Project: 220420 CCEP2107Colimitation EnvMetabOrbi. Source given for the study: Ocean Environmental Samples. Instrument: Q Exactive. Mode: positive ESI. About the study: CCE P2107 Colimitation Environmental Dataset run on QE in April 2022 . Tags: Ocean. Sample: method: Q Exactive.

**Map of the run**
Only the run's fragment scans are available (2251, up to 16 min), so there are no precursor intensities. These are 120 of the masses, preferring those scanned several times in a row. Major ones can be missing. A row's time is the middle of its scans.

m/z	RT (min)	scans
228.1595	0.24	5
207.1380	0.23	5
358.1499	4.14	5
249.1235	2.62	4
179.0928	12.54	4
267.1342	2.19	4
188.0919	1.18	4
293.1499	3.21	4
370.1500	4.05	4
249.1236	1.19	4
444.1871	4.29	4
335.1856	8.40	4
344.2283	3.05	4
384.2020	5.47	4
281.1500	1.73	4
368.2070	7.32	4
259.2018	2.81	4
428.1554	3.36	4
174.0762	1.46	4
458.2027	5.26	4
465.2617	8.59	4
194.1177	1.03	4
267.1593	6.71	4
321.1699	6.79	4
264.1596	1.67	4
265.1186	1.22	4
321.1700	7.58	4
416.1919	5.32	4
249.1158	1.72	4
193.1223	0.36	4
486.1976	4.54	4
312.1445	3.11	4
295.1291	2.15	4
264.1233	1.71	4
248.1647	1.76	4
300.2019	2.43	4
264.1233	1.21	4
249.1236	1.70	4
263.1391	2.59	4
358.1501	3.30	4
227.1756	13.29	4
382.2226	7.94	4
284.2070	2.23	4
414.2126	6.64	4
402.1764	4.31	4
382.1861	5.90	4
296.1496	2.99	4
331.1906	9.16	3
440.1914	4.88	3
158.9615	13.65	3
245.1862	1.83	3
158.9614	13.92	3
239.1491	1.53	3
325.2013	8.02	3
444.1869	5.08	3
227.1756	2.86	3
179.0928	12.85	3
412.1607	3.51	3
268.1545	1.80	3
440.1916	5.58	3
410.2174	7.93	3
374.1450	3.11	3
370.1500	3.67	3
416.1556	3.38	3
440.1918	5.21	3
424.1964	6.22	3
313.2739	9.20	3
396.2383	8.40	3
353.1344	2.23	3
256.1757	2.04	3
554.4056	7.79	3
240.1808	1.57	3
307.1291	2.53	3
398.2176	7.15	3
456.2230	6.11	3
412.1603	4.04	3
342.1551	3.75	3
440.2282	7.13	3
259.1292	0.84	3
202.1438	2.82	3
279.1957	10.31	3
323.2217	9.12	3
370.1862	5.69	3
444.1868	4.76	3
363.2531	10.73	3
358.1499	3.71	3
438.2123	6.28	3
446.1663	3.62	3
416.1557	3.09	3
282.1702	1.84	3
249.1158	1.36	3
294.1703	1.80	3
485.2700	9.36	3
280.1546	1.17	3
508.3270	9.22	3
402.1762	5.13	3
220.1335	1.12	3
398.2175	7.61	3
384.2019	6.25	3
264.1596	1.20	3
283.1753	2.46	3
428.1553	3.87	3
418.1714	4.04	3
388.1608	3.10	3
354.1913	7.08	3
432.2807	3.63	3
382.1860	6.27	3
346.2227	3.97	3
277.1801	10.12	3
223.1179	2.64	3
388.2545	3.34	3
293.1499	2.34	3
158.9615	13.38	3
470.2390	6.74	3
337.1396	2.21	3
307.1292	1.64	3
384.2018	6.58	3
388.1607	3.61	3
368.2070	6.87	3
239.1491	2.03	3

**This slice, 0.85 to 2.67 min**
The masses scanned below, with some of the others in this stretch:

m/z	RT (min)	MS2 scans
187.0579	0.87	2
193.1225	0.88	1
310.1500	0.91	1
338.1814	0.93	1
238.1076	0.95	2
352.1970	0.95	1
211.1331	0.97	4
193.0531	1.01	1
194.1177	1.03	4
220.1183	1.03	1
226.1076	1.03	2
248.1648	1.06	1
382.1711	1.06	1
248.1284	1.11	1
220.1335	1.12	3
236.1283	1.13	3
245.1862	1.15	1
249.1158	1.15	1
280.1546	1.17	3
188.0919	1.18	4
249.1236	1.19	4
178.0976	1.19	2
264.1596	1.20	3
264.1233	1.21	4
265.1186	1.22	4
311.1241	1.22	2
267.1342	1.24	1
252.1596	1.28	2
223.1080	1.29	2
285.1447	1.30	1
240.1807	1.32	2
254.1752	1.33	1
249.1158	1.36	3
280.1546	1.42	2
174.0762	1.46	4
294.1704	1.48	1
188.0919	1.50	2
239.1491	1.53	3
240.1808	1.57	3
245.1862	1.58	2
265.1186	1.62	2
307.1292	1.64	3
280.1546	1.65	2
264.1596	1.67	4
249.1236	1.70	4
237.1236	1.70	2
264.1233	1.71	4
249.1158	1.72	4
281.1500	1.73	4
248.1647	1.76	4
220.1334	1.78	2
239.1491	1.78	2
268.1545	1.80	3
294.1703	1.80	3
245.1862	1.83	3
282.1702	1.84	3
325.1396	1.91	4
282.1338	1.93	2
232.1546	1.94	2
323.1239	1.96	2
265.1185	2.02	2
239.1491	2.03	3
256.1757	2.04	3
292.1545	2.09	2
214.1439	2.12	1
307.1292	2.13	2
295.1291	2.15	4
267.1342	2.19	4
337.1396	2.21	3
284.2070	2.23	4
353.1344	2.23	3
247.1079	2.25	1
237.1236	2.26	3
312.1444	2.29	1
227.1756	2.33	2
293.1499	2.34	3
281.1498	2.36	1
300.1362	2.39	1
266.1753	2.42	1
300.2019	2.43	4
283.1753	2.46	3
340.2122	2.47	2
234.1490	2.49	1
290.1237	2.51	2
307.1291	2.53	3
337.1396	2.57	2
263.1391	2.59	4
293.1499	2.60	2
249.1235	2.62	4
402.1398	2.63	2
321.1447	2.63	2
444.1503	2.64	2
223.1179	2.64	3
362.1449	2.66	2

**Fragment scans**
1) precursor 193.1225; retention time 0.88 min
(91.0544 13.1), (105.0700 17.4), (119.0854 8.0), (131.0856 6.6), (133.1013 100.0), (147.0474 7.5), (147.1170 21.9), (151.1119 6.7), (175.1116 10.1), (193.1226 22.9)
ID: Composition C12H17O2+; not identified further. (p = 1.00).
Peak formulas, by exact mass: 91.0544 C7H7+; 105.0700 C8H9+ (C4H8O2 lost); 119.0854 C9H11+ (C3H6O2 lost); 131.0856 C10H11+ (C2H6O2 lost); 147.1170 C11H15+ (CH2O2 lost); 151.1119 C10H15O+ (C2H2O lost); 175.1116 C12H15O+ (H2O lost); 193.1226 C12H17O2+ (precursor)

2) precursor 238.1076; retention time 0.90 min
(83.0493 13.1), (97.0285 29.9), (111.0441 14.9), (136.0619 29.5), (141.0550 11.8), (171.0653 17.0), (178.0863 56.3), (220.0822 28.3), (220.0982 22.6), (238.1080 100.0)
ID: Composition C12H16NO4+; not identified further. (p = 0.98).
Peak formulas, by exact mass: 83.0493 C5H7O+; 97.0285 C5H5O2+; 111.0441 C6H7O2+; 141.0550 C7H9O3+ (C5H7NO lost); 171.0653 C8H11O4+ (C4H5N lost); 178.0863 C10H12NO2+ (C2H4O2 lost); 238.1080 C12H16NO4+ (precursor)

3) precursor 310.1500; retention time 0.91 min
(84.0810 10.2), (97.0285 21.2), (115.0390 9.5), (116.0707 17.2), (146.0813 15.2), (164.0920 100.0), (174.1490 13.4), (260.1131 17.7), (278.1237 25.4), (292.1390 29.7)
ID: Composition C12H24NO8+; not identified further. (p = 0.99).
Peak formulas, by exact mass: 84.0810 C5H10N+; 97.0285 C5H5O2+; 115.0390 C5H7O3+; 116.0707 C5H10NO2+; 146.0813 C6H12NO3+; 164.0920 C6H14NO4+; 174.1490 C9H20NO2+; 260.1131 C11H18NO6+; 278.1237 C11H20NO7+ (CH4O lost); 292.1390 C12H22NO7+ (H2O lost)

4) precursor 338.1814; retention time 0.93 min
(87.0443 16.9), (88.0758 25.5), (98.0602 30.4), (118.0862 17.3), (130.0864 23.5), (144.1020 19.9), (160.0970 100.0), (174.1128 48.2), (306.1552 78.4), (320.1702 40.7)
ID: Composition C14H28NO8+; not identified further. (p = 1.00). Likely class: Organooxygen compounds.
Peak formulas, by exact mass: 87.0443 C4H7O2+; 88.0758 C4H10NO+; 98.0602 C5H8NO+; 118.0862 C5H12NO2+; 130.0864 C6H12NO2+; 144.1020 C7H14NO2+; 160.0970 C7H14NO3+; 174.1128 C8H16NO3+; 306.1552 C13H24NO7+ (CH4O lost); 320.1702 C14H26NO7+ (H2O lost)

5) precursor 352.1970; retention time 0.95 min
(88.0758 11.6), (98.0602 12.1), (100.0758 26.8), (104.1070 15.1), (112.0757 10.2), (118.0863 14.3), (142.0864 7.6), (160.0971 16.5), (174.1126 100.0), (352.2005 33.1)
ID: Composition C15H30NO8+; not identified further. (p = 1.00).
Peak formulas, by exact mass: 88.0758 C4H10NO+; 98.0602 C5H8NO+; 100.0758 C5H10NO+; 104.1070 C5H14NO+; 112.0757 C6H10NO+; 118.0863 C5H12NO2+; 142.0864 C7H12NO2+; 160.0971 C7H14NO3+; 174.1126 C8H16NO3+; 352.2005 C15H30NO8+ (precursor)

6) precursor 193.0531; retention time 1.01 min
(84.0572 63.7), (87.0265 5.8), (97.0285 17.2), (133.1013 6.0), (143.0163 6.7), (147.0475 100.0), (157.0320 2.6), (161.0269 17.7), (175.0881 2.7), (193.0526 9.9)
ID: Likely formula C7H12O4S ([M+H]+, ion C7H13O4S+). (p = 0.94).
Peak formulas, by exact mass: 87.0265 C4H7S+; 97.0285 C5H5O2+; 143.0163 C6H7O2S+; 147.0475 C6H11O2S+ (CH2O2 lost); 161.0269 C6H9O3S+ (CH4O lost); 193.0526 C7H13O4S+ (precursor)

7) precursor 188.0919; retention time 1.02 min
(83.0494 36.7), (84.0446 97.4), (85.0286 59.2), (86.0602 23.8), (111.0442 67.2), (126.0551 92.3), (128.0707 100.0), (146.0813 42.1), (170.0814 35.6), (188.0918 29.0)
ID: Composition C8H14NO4+; not identified further. (p = 1.00). Likely class: Organooxygen compounds. May be an in-source fragment.
Peak formulas, by exact mass: 83.0494 C5H7O+; 84.0446 C4H6NO+; 85.0286 C4H5O2+; 86.0602 C4H8NO+; 111.0442 C6H7O2+ (C2H7NO2 lost); 126.0551 C6H8NO2+ (C2H6O2 lost); 128.0707 C6H10NO2+ (C2H4O2 lost); 146.0813 C6H12NO3+ (C2H2O lost); 170.0814 C8H12NO3+ (H2O lost); 188.0918 C8H14NO4+ (precursor)

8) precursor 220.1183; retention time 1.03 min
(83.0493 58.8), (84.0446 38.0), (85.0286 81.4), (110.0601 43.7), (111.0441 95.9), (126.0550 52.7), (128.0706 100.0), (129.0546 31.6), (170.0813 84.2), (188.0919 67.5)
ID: Likely formula C9H17NO5 ([M+H]+, ion C9H18NO5+). (p = 0.98). Likely class: Organooxygen compounds.
Peak formulas, by exact mass: 83.0493 C5H7O+; 84.0446 C4H6NO+; 85.0286 C4H5O2+; 110.0601 C6H8NO+; 111.0441 C6H7O2+; 126.0550 C6H8NO2+; 128.0706 C6H10NO2+ (C3H8O3 lost); 129.0546 C6H9O3+ (C3H9NO2 lost); 170.0813 C8H12NO3+; 188.0919 C8H14NO4+ (CH4O lost)

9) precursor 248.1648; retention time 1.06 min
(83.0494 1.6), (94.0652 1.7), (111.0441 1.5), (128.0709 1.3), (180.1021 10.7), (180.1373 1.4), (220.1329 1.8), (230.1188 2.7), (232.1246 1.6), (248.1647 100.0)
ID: Composition C15H22NO2+; not identified further. (p = 0.90).
Peak formulas, by exact mass: 83.0494 C5H7O+; 94.0652 C6H8N+; 111.0441 C6H7O2+; 128.0709 C6H10NO2+; 180.1021 C10H14NO2+ (C5H8 lost); 220.1329 C13H18NO2+ (C2H4 lost); 248.1647 C15H22NO2+ (precursor)

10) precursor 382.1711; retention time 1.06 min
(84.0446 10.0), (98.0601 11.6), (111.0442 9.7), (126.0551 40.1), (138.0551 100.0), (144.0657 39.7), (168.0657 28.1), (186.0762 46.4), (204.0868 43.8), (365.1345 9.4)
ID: Likely formula C15H27NO10 ([M+H]+, ion C15H28NO10+). (p = 0.97). Likely class: Organooxygen compounds.
Peak formulas, by exact mass: 84.0446 C4H6NO+; 98.0601 C5H8NO+; 111.0442 C6H7O2+; 126.0551 C6H8NO2+; 138.0551 C7H8NO2+; 144.0657 C6H10NO3+; 168.0657 C8H10NO3+; 186.0762 C8H12NO4+; 204.0868 C8H14NO5+

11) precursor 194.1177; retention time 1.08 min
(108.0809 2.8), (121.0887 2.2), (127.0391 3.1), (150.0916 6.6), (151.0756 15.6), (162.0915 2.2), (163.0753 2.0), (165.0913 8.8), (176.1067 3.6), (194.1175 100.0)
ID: Composition C11H16NO2+; not identified further. (p = 1.00). Likely class: Tetrahydroisoquinolines.
Peak formulas, by exact mass: 108.0809 C7H10N+ (C4H6O2 lost); 121.0887 C8H11N+•; 150.0916 C9H12NO+ (C2H4O lost); 151.0756 C9H11O2+ (C2H5N lost); 162.0915 C10H12NO+ (CH4O lost); 163.0753 C10H11O2+ (CH5N lost); 165.0913 C10H13O2+ (CH3N lost); 176.1067 C11H14NO+ (H2O lost); 194.1175 C11H16NO2+ (precursor)

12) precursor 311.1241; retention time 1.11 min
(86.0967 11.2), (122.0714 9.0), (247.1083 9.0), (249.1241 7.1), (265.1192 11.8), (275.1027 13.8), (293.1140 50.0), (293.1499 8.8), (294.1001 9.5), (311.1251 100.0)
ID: Likely formula C14H18N2O6 ([M+H]+, ion C14H19N2O6+). (p = 0.85). Likely class: Carboxylic acids and derivatives.
Peak formulas, by exact mass: 86.0967 C5H12N+; 247.1083 C13H15N2O3+ (CH2O2 + H2O lost); 249.1241 C13H17N2O3+ (CH2O3 lost); 265.1192 C13H17N2O4+ (CH2O2 lost); 275.1027 C14H15N2O4+ (2 H2O lost); 293.1140 C14H17N2O5+ (H2O lost); 311.1251 C14H19N2O6+ (precursor)

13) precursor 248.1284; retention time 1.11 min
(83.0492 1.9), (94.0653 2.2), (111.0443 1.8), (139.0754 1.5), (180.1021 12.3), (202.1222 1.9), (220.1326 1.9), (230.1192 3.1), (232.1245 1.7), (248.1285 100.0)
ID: Composition C14H18NO3+; not identified further. (p = 0.98).
Peak formulas, by exact mass: 83.0492 C5H7O+; 94.0653 C6H8N+; 111.0443 C6H7O2+; 139.0754 C8H11O2+; 180.1021 C10H14NO2+ (C4H4O lost); 202.1222 C13H16NO+ (CH2O2 lost); 220.1326 C13H18NO2+ (CO lost); 248.1285 C14H18NO3+ (precursor)

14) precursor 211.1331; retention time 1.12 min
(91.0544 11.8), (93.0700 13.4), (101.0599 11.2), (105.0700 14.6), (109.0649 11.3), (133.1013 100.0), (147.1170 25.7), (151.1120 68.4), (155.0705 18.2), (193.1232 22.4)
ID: Neutral formula C12H18O3 ([M+H]+); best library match Jasmonic acid, SMILES C1CC(=O)C(CC=CCC)C1CC(=O)O. Belongs to Lipids and lipid-like molecules > Fatty Acyls.
Peak formulas, by exact mass: 91.0544 C7H7+; 93.0700 C7H9+; 105.0700 C8H9+; 109.0649 C7H9O+; 147.1170 C11H15+ (CH2O2 + H2O lost); 151.1120 C10H15O+ (*C1CCC(=O)C1CC=CCC); 155.0705 C8H11O3+ (*CC1C(=O)CCC1CC(=O)O); 193.1232 C12H17O2+ (H2O lost)

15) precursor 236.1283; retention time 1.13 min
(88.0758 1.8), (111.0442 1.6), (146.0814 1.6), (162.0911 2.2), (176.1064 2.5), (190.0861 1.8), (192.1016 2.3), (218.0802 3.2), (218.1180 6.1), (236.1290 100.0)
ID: Composition C13H18NO3+; not identified further. (p = 1.00).
Peak formulas, by exact mass: 88.0758 C4H10NO+; 111.0442 C6H7O2+; 146.0814 C6H12NO3+ (C7H6 lost); 162.0911 C10H12NO+ (C3H6O2 lost); 176.1064 C11H14NO+ (C2H4O2 lost); 190.0861 C11H12NO2+ (C2H6O lost); 192.1016 C11H14NO2+ (C2H4O lost); 218.1180 C13H16NO2+ (H2O lost); 236.1290 C13H18NO3+ (precursor)

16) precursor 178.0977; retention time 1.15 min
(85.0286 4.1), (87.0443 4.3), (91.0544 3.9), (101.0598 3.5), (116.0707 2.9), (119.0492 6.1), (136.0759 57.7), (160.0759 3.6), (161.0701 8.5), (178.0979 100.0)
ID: Composition C9H12N3O+; not identified further. (p = 0.99).
Peak formulas, by exact mass: 91.0544 C7H7+ (C2H5N3O lost); 119.0492 C8H7O+ (CH5N3 lost); 136.0759 C8H10NO+ (CH2N2 lost); 178.0979 C9H12N3O+ (precursor)

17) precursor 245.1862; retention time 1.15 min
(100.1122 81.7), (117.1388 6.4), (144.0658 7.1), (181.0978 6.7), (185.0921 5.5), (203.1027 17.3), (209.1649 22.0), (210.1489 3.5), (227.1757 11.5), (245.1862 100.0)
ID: Likely formula C12H24N2O3 ([M+H]+, ion C12H25N2O3+). (p = 0.94).
Ranked candidates for C12H24N2O3 [M+H]+: 0.10 6-(6-aminohexylamino)-6-oxohexanoic acid, NCCCCCCNC(=O)CCCCC(=O)O (in silico); 0.90 something else
Peak formulas, by exact mass: 100.1122 C6H14N+; 117.1388 C6H17N2+; 144.0658 C6H10NO3+; 209.1649 C12H21N2O+ (2 H2O lost); 210.1489 C12H20NO2+ (H2O + NH3 lost); 227.1757 C12H23N2O2+ (H2O lost); 245.1862 C12H25N2O3+ (precursor)

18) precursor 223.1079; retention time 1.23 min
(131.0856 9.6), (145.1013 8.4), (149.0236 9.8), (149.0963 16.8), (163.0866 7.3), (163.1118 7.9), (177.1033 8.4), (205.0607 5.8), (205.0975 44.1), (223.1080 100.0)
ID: Composition C11H15N2O3+; not identified further. (p = 1.00).
Peak formulas, by exact mass: 131.0856 C10H11+ (CH4N2O3 lost); 149.0236 C8H5O3+ (C3H10N2 lost); 149.0963 C10H13O+ (CH2N2O2 lost); 163.0866 C9H11N2O+ (C2H4O2 lost); 177.1033 C10H13N2O+ (CH2O2 lost); 205.0975 C11H13N2O2+ (H2O lost); 223.1080 C11H15N2O3+ (precursor)

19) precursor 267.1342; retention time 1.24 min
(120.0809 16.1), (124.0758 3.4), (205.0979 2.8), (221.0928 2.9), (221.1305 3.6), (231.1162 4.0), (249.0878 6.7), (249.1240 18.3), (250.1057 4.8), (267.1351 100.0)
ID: Composition C13H19N2O4+; not identified further. (p = 0.97).
Peak formulas, by exact mass: 120.0809 C8H10N+; 124.0758 C7H10NO+; 205.0979 C11H13N2O2+ (C2H6O2 lost); 221.0928 C11H13N2O3+ (C2H6O lost); 249.1240 C13H17N2O3+ (H2O lost); 267.1351 C13H19N2O4+ (precursor)

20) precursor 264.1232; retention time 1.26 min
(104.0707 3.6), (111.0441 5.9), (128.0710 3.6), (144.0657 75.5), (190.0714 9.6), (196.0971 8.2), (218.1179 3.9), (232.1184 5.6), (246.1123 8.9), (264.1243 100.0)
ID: Likely formula C14H17NO4 ([M+H]+, ion C14H18NO4+). (p = 0.74).
Ranked candidates for C14H17NO4 [M+H]+: 0.31 2-morpholin-4-yl-4-oxo-4-phenylbutanoic acid, O=C(CC(C(=O)O)N1CCOCC1)c1ccccc1; 0.69 something else
Peak formulas, by exact mass: 104.0707 C4H10NO2+; 111.0441 C6H7O2+; 128.0710 C6H10NO2+; 144.0657 C6H10NO3+; 196.0971 C10H14NO3+ (C4H4O lost); 218.1179 C13H16NO2+ (CH2O2 lost); 246.1123 C14H16NO3+ (H2O lost); 264.1243 C14H18NO4+ (precursor)

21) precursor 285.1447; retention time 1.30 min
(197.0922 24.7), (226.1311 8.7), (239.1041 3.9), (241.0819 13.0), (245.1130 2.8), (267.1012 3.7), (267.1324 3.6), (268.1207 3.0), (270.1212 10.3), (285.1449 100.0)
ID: Composition C13H21N2O5+; not identified further. (p = 0.99). Likely class: Carboxylic acids and derivatives.
Peak formulas, by exact mass: 197.0922 C9H13N2O3+ (C4H8O2 lost); 226.1311 C11H18N2O3+•; 241.0819 C10H13N2O5+ (C3H8 lost); 245.1130 C10H17N2O5+ (C3H4 lost); 270.1212 C12H18N2O5+•; 285.1449 C13H21N2O5+ (precursor)

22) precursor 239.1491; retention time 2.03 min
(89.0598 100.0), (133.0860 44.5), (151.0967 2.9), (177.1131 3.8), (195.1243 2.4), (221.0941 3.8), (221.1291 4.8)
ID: Likely pentaethylene glycol, OCCOCCOCCOCCOCCO (C10H22O6, [M+H]+). (p = 0.84). Likely class: Organooxygen compounds.
Ranked candidates for C10H22O6 [M+H]+: 0.84 pentaethylene glycol, OCCOCCOCCOCCOCCO; 0.16 something else
Peak formulas, by exact mass: 89.0598 C4H9O2+ (*CCOCCO)

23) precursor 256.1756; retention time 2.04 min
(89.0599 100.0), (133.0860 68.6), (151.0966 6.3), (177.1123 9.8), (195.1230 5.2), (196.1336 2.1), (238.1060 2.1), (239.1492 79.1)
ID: Comes out with scan 22, and the two masses fit one molecule, C10H22O6, as [M+H]+ there and [M+NH4]+ here. C10H22O6, seen as [M+NH4]+; assigned to pentaethylene glycol, OCCOCCOCCOCCOCCO. (p = 0.91). Likely class: Organooxygen compounds.
Ranked candidates for C10H22O6 [M+NH4]+: 0.91 pentaethylene glycol, OCCOCCOCCOCCOCCO; 0.09 something else
Peak formulas, by exact mass: 89.0599 C4H9O2+ (*CCOCCO); 151.0966 C6H15O4+ (*OCCOCCOCCO); 177.1123 C8H17O4+ (*CCOCCOCCOCCO); 195.1230 C8H19O5+ (*OCCOCCOCCOCCO); 239.1492 C10H23O6+ (NH3 lost)

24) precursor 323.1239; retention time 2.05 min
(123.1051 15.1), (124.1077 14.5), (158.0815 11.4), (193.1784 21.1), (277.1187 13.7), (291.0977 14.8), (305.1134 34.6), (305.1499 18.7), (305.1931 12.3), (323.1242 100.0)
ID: Likely formula C15H18N2O6 ([M+H]+, ion C15H19N2O6+). (p = 0.85).
Peak formulas, by exact mass: 158.0815 C7H12NO3+; 277.1187 C14H17N2O4+ (CH2O2 lost); 291.0977 C14H15N2O5+ (CH4O lost); 305.1134 C15H17N2O5+ (H2O lost); 323.1242 C15H19N2O6+ (precursor)

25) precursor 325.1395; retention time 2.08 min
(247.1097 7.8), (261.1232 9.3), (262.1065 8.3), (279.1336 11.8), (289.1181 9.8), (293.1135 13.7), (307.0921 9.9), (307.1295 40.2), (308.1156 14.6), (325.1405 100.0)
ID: Likely formula C15H20N2O6 ([M+H]+, ion C15H21N2O6+). (p = 0.74).
Peak formulas, by exact mass: 261.1232 C14H17N2O3+ (CH2O2 + H2O lost); 279.1336 C14H19N2O4+ (CH2O2 lost); 289.1181 C15H17N2O4+ (2 H2O lost); 293.1135 C14H17N2O5+ (CH4O lost); 307.1295 C15H19N2O5+ (H2O lost); 325.1405 C15H21N2O6+ (precursor)

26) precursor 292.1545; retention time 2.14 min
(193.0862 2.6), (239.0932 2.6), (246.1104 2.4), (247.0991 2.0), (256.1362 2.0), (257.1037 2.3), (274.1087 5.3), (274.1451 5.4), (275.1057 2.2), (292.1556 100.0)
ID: Likely formula C16H21NO4 ([M+H]+, ion C16H22NO4+). (p = 0.83).
Peak formulas, by exact mass: 193.0862 C11H13O3+ (C5H9NO lost); 274.1451 C16H20NO3+ (H2O lost); 292.1556 C16H22NO4+ (precursor)

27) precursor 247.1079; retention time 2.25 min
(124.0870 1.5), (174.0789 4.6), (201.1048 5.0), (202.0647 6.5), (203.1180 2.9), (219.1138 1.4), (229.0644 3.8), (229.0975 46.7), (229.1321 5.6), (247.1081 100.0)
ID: Likely formula C13H14N2O3 ([M+H]+, ion C13H15N2O3+). (p = 0.89).
Peak formulas, by exact mass: 203.1180 C12H15N2O+ (CO2 lost); 229.0975 C13H13N2O2+ (H2O lost); 247.1081 C13H15N2O3+ (precursor)

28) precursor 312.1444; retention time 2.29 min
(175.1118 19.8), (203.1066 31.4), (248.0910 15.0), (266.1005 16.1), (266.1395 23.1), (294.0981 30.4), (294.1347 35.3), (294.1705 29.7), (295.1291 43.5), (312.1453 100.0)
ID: Likely formula C15H21NO6 ([M+H]+, ion C15H22NO6+). (p = 0.91).
Peak formulas, by exact mass: 175.1118 C12H15O+; 203.1066 C13H15O2+; 266.1395 C14H20NO4+ (CH2O2 lost); 294.1347 C15H20NO5+ (H2O lost); 312.1453 C15H22NO6+ (precursor)

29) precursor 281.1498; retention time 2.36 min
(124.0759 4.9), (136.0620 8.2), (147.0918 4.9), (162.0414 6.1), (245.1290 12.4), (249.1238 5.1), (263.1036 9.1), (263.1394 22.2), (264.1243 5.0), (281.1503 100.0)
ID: Best ion formula, uncertain: C14H21N2O4+. (p = 0.57).
Peak formulas, by exact mass: 124.0759 C7H10NO+; 147.0918 C9H11N2+; 245.1290 C14H17N2O2+ (2 H2O lost); 249.1238 C13H17N2O3+ (CH4O lost); 263.1394 C14H19N2O3+ (H2O lost); 264.1243 C14H18NO4+ (NH3 lost); 281.1503 C14H21N2O4+ (precursor)

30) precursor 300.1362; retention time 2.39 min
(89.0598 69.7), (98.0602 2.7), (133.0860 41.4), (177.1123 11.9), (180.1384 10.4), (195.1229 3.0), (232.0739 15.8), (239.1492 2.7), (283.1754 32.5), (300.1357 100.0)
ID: Precursor loses C5H8 to 232.0739. Fragments with one fitting formula: 89.0598 C4H9O2+. No confident formula. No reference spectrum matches.

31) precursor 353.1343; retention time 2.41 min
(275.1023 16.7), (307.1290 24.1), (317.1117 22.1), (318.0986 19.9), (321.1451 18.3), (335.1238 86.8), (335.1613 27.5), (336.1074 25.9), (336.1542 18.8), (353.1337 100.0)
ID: Best ion formula, uncertain: C16H21N2O7+. (p = 0.88).
Peak formulas, by exact mass: 275.1023 C14H15N2O4+ (C2H6O3 lost); 307.1290 C15H19N2O5+ (CH2O2 lost); 318.0986 C16H16NO6+ (H2O + NH3 lost); 335.1238 C16H19N2O6+ (H2O lost); 336.1074 C16H18NO7+ (NH3 lost); 353.1337 C16H21N2O7+ (precursor)

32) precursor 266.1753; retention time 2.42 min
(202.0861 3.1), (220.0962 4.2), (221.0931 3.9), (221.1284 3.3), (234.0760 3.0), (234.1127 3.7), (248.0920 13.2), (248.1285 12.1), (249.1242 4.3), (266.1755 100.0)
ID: Composition C15H24NO3+; not identified further.

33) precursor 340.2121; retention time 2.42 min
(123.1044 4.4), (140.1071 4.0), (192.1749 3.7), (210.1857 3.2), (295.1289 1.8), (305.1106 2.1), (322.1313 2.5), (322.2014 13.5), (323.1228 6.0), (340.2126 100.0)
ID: Best ion formula, uncertain: C18H30NO5+. (p = 0.76).
Peak formulas, by exact mass: 140.1071 C8H14NO+; 192.1749 C13H22N+; 210.1857 C13H24NO+; 322.2014 C18H28NO4+ (H2O lost); 340.2126 C18H30NO5+ (precursor)

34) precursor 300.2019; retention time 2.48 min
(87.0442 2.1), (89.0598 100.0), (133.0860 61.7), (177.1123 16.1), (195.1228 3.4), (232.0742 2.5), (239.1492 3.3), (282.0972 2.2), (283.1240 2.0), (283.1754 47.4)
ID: C12H26O7, seen as [M+NH4]+; assigned to Hexaethylene glycol, OCCOCCOCCOCCOCCOCCO. (p = 0.95). Likely class: Organooxygen compounds.
Ranked candidates for C12H26O7 [M+NH4]+: 0.95 Hexaethylene glycol, OCCOCCOCCOCCOCCOCCO; 0.05 something else
Peak formulas, by exact mass: 89.0598 C4H9O2+ (*CCOCCO); 283.1754 C12H27O7+ (NH3 lost)

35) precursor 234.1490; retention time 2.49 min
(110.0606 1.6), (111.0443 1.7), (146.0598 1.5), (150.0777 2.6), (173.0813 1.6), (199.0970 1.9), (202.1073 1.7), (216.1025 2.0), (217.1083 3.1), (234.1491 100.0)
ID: Best ion formula, uncertain: C14H20NO2+.

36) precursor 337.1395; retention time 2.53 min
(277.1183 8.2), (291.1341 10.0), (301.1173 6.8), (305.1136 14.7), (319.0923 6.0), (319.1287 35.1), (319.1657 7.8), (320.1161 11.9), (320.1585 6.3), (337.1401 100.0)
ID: Likely formula C16H20N2O6 ([M+H]+, ion C16H21N2O6+). (p = 0.76).
Peak formulas, by exact mass: 277.1183 C14H17N2O4+ (C2H4O2 lost); 291.1341 C15H19N2O4+ (CH2O2 lost); 305.1136 C15H17N2O5+ (CH4O lost); 319.1287 C16H19N2O5+ (H2O lost); 337.1401 C16H21N2O6+ (precursor)

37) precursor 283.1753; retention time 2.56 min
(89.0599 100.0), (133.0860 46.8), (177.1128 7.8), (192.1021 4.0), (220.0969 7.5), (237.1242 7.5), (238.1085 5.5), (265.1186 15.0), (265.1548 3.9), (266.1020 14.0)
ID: Elutes with scan 34, and together they fit one molecule, C12H26O7, as [M+NH4]+ there and [M+H]+ here. That would make the ion C12H27O7+.
Ranked candidates for C12H26O7 [M+H]+: 0.11 Hexaethylene glycol, OCCOCCOCCOCCOCCOCCO; 0.89 something else
Peak formulas, by exact mass: 89.0599 C4H9O2+; 177.1128 C8H17O4+

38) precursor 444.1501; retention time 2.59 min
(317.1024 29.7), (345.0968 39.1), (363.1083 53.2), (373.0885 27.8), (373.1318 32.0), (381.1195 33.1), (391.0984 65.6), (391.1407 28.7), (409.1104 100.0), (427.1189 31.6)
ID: Likely formula C19H22O11 ([M+NH4]+, ion C19H26NO11+). (p = 0.96).
Peak formulas, by exact mass: 317.1024 C17H17O6+; 345.0968 C18H17O7+; 363.1083 C18H19O8+; 381.1195 C18H21O9+ (CH5NO2 lost)

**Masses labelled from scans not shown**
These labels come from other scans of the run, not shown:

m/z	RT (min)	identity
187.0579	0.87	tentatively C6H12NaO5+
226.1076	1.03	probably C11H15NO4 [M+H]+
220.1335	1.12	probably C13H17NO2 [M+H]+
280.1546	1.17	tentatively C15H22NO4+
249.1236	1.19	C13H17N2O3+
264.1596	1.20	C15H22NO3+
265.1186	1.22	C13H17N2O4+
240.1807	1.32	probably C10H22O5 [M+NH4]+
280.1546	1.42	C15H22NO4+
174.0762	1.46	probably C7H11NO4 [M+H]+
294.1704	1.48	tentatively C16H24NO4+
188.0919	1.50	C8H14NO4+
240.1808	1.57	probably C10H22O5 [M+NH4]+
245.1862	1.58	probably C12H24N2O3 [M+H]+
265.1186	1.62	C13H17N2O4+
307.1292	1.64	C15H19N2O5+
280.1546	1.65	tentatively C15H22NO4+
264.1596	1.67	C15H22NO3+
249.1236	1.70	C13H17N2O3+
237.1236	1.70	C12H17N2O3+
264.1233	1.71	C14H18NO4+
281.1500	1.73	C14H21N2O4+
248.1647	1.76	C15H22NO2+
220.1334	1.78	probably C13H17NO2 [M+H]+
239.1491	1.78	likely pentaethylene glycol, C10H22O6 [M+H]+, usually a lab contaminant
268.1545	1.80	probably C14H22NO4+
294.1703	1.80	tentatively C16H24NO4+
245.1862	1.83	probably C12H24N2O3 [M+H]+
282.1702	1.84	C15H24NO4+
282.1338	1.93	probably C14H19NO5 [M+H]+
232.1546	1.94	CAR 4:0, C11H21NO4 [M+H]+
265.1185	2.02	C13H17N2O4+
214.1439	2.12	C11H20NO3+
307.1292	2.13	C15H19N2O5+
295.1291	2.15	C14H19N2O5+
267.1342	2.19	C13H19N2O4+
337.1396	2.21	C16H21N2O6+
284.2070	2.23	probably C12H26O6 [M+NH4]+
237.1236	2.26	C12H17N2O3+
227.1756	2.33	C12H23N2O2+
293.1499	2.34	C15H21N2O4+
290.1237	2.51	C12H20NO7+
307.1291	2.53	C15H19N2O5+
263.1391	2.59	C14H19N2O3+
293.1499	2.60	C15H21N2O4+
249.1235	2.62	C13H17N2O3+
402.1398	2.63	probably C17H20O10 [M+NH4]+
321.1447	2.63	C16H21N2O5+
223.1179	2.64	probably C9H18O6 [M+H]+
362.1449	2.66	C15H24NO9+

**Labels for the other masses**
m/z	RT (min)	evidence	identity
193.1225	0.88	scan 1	C12H17O2+
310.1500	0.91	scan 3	C12H24NO8+
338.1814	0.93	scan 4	C14H28NO8+
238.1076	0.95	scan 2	C12H16NO4+
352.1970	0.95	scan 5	C15H30NO8+
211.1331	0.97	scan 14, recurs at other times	putatively Jasmonic acid, C12H18O3 [M+H]+ (perhaps background, or a peak's tail)
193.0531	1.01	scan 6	probably C7H12O4S [M+H]+
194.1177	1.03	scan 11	C11H16NO2+
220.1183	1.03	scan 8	probably C9H17NO5 [M+H]+
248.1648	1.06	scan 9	C15H22NO2+
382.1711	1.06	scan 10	probably C15H27NO10 [M+H]+
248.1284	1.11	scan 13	C14H18NO3+
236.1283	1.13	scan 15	C13H18NO3+
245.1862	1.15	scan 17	probably C12H24N2O3 [M+H]+
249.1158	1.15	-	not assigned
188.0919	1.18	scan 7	C8H14NO4+
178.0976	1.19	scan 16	C9H12N3O+
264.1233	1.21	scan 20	probably C14H17NO4 [M+H]+
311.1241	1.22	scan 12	probably C14H18N2O6 [M+H]+
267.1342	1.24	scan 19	C13H19N2O4+
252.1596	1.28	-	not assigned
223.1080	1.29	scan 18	C11H15N2O3+
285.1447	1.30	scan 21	C13H21N2O5+
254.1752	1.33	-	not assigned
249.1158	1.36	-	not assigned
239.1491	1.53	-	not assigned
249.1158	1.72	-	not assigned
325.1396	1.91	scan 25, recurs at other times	probably C15H20N2O6 [M+H]+ (perhaps background, or a peak's tail)
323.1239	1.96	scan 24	probably C15H18N2O6 [M+H]+
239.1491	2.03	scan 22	likely pentaethylene glycol, C10H22O6 [M+H]+, usually a lab contaminant
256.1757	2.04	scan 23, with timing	probably [M+NH4]+ of the molecule that gives 239.1491 (likely pentaethylene glycol), usually a lab contaminant
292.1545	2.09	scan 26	probably C16H21NO4 [M+H]+
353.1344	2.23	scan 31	tentatively C16H21N2O7+
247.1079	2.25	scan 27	probably C13H14N2O3 [M+H]+
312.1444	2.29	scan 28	probably C15H21NO6 [M+H]+
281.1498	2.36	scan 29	tentatively C14H21N2O4+
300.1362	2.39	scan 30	not assigned
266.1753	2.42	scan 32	probably C15H24NO3+
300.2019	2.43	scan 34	Hexaethylene glycol, C12H26O7 [M+NH4]+, usually a lab contaminant
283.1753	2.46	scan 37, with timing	probably [M+H]+ of the molecule that gives 300.2019 (Hexaethylene glycol), usually a lab contaminant
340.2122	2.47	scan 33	tentatively C18H30NO5+
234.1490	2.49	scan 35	tentatively C14H20NO2+
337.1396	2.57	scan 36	probably C16H20N2O6 [M+H]+
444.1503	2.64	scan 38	probably C19H22O11 [M+NH4]+

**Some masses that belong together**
- At 2.03 min, 2 masses probably come from one molecule, likely pentaethylene glycol (C10H22O6), usually a lab contaminant: 239.1491 [M+H]+ and 256.1757 [M+NH4]+.
- At 2.43 min, 2 masses probably come from one molecule, Hexaethylene glycol (C12H26O7), usually a lab contaminant: 300.2019 [M+NH4]+ and 283.1753 [M+H]+.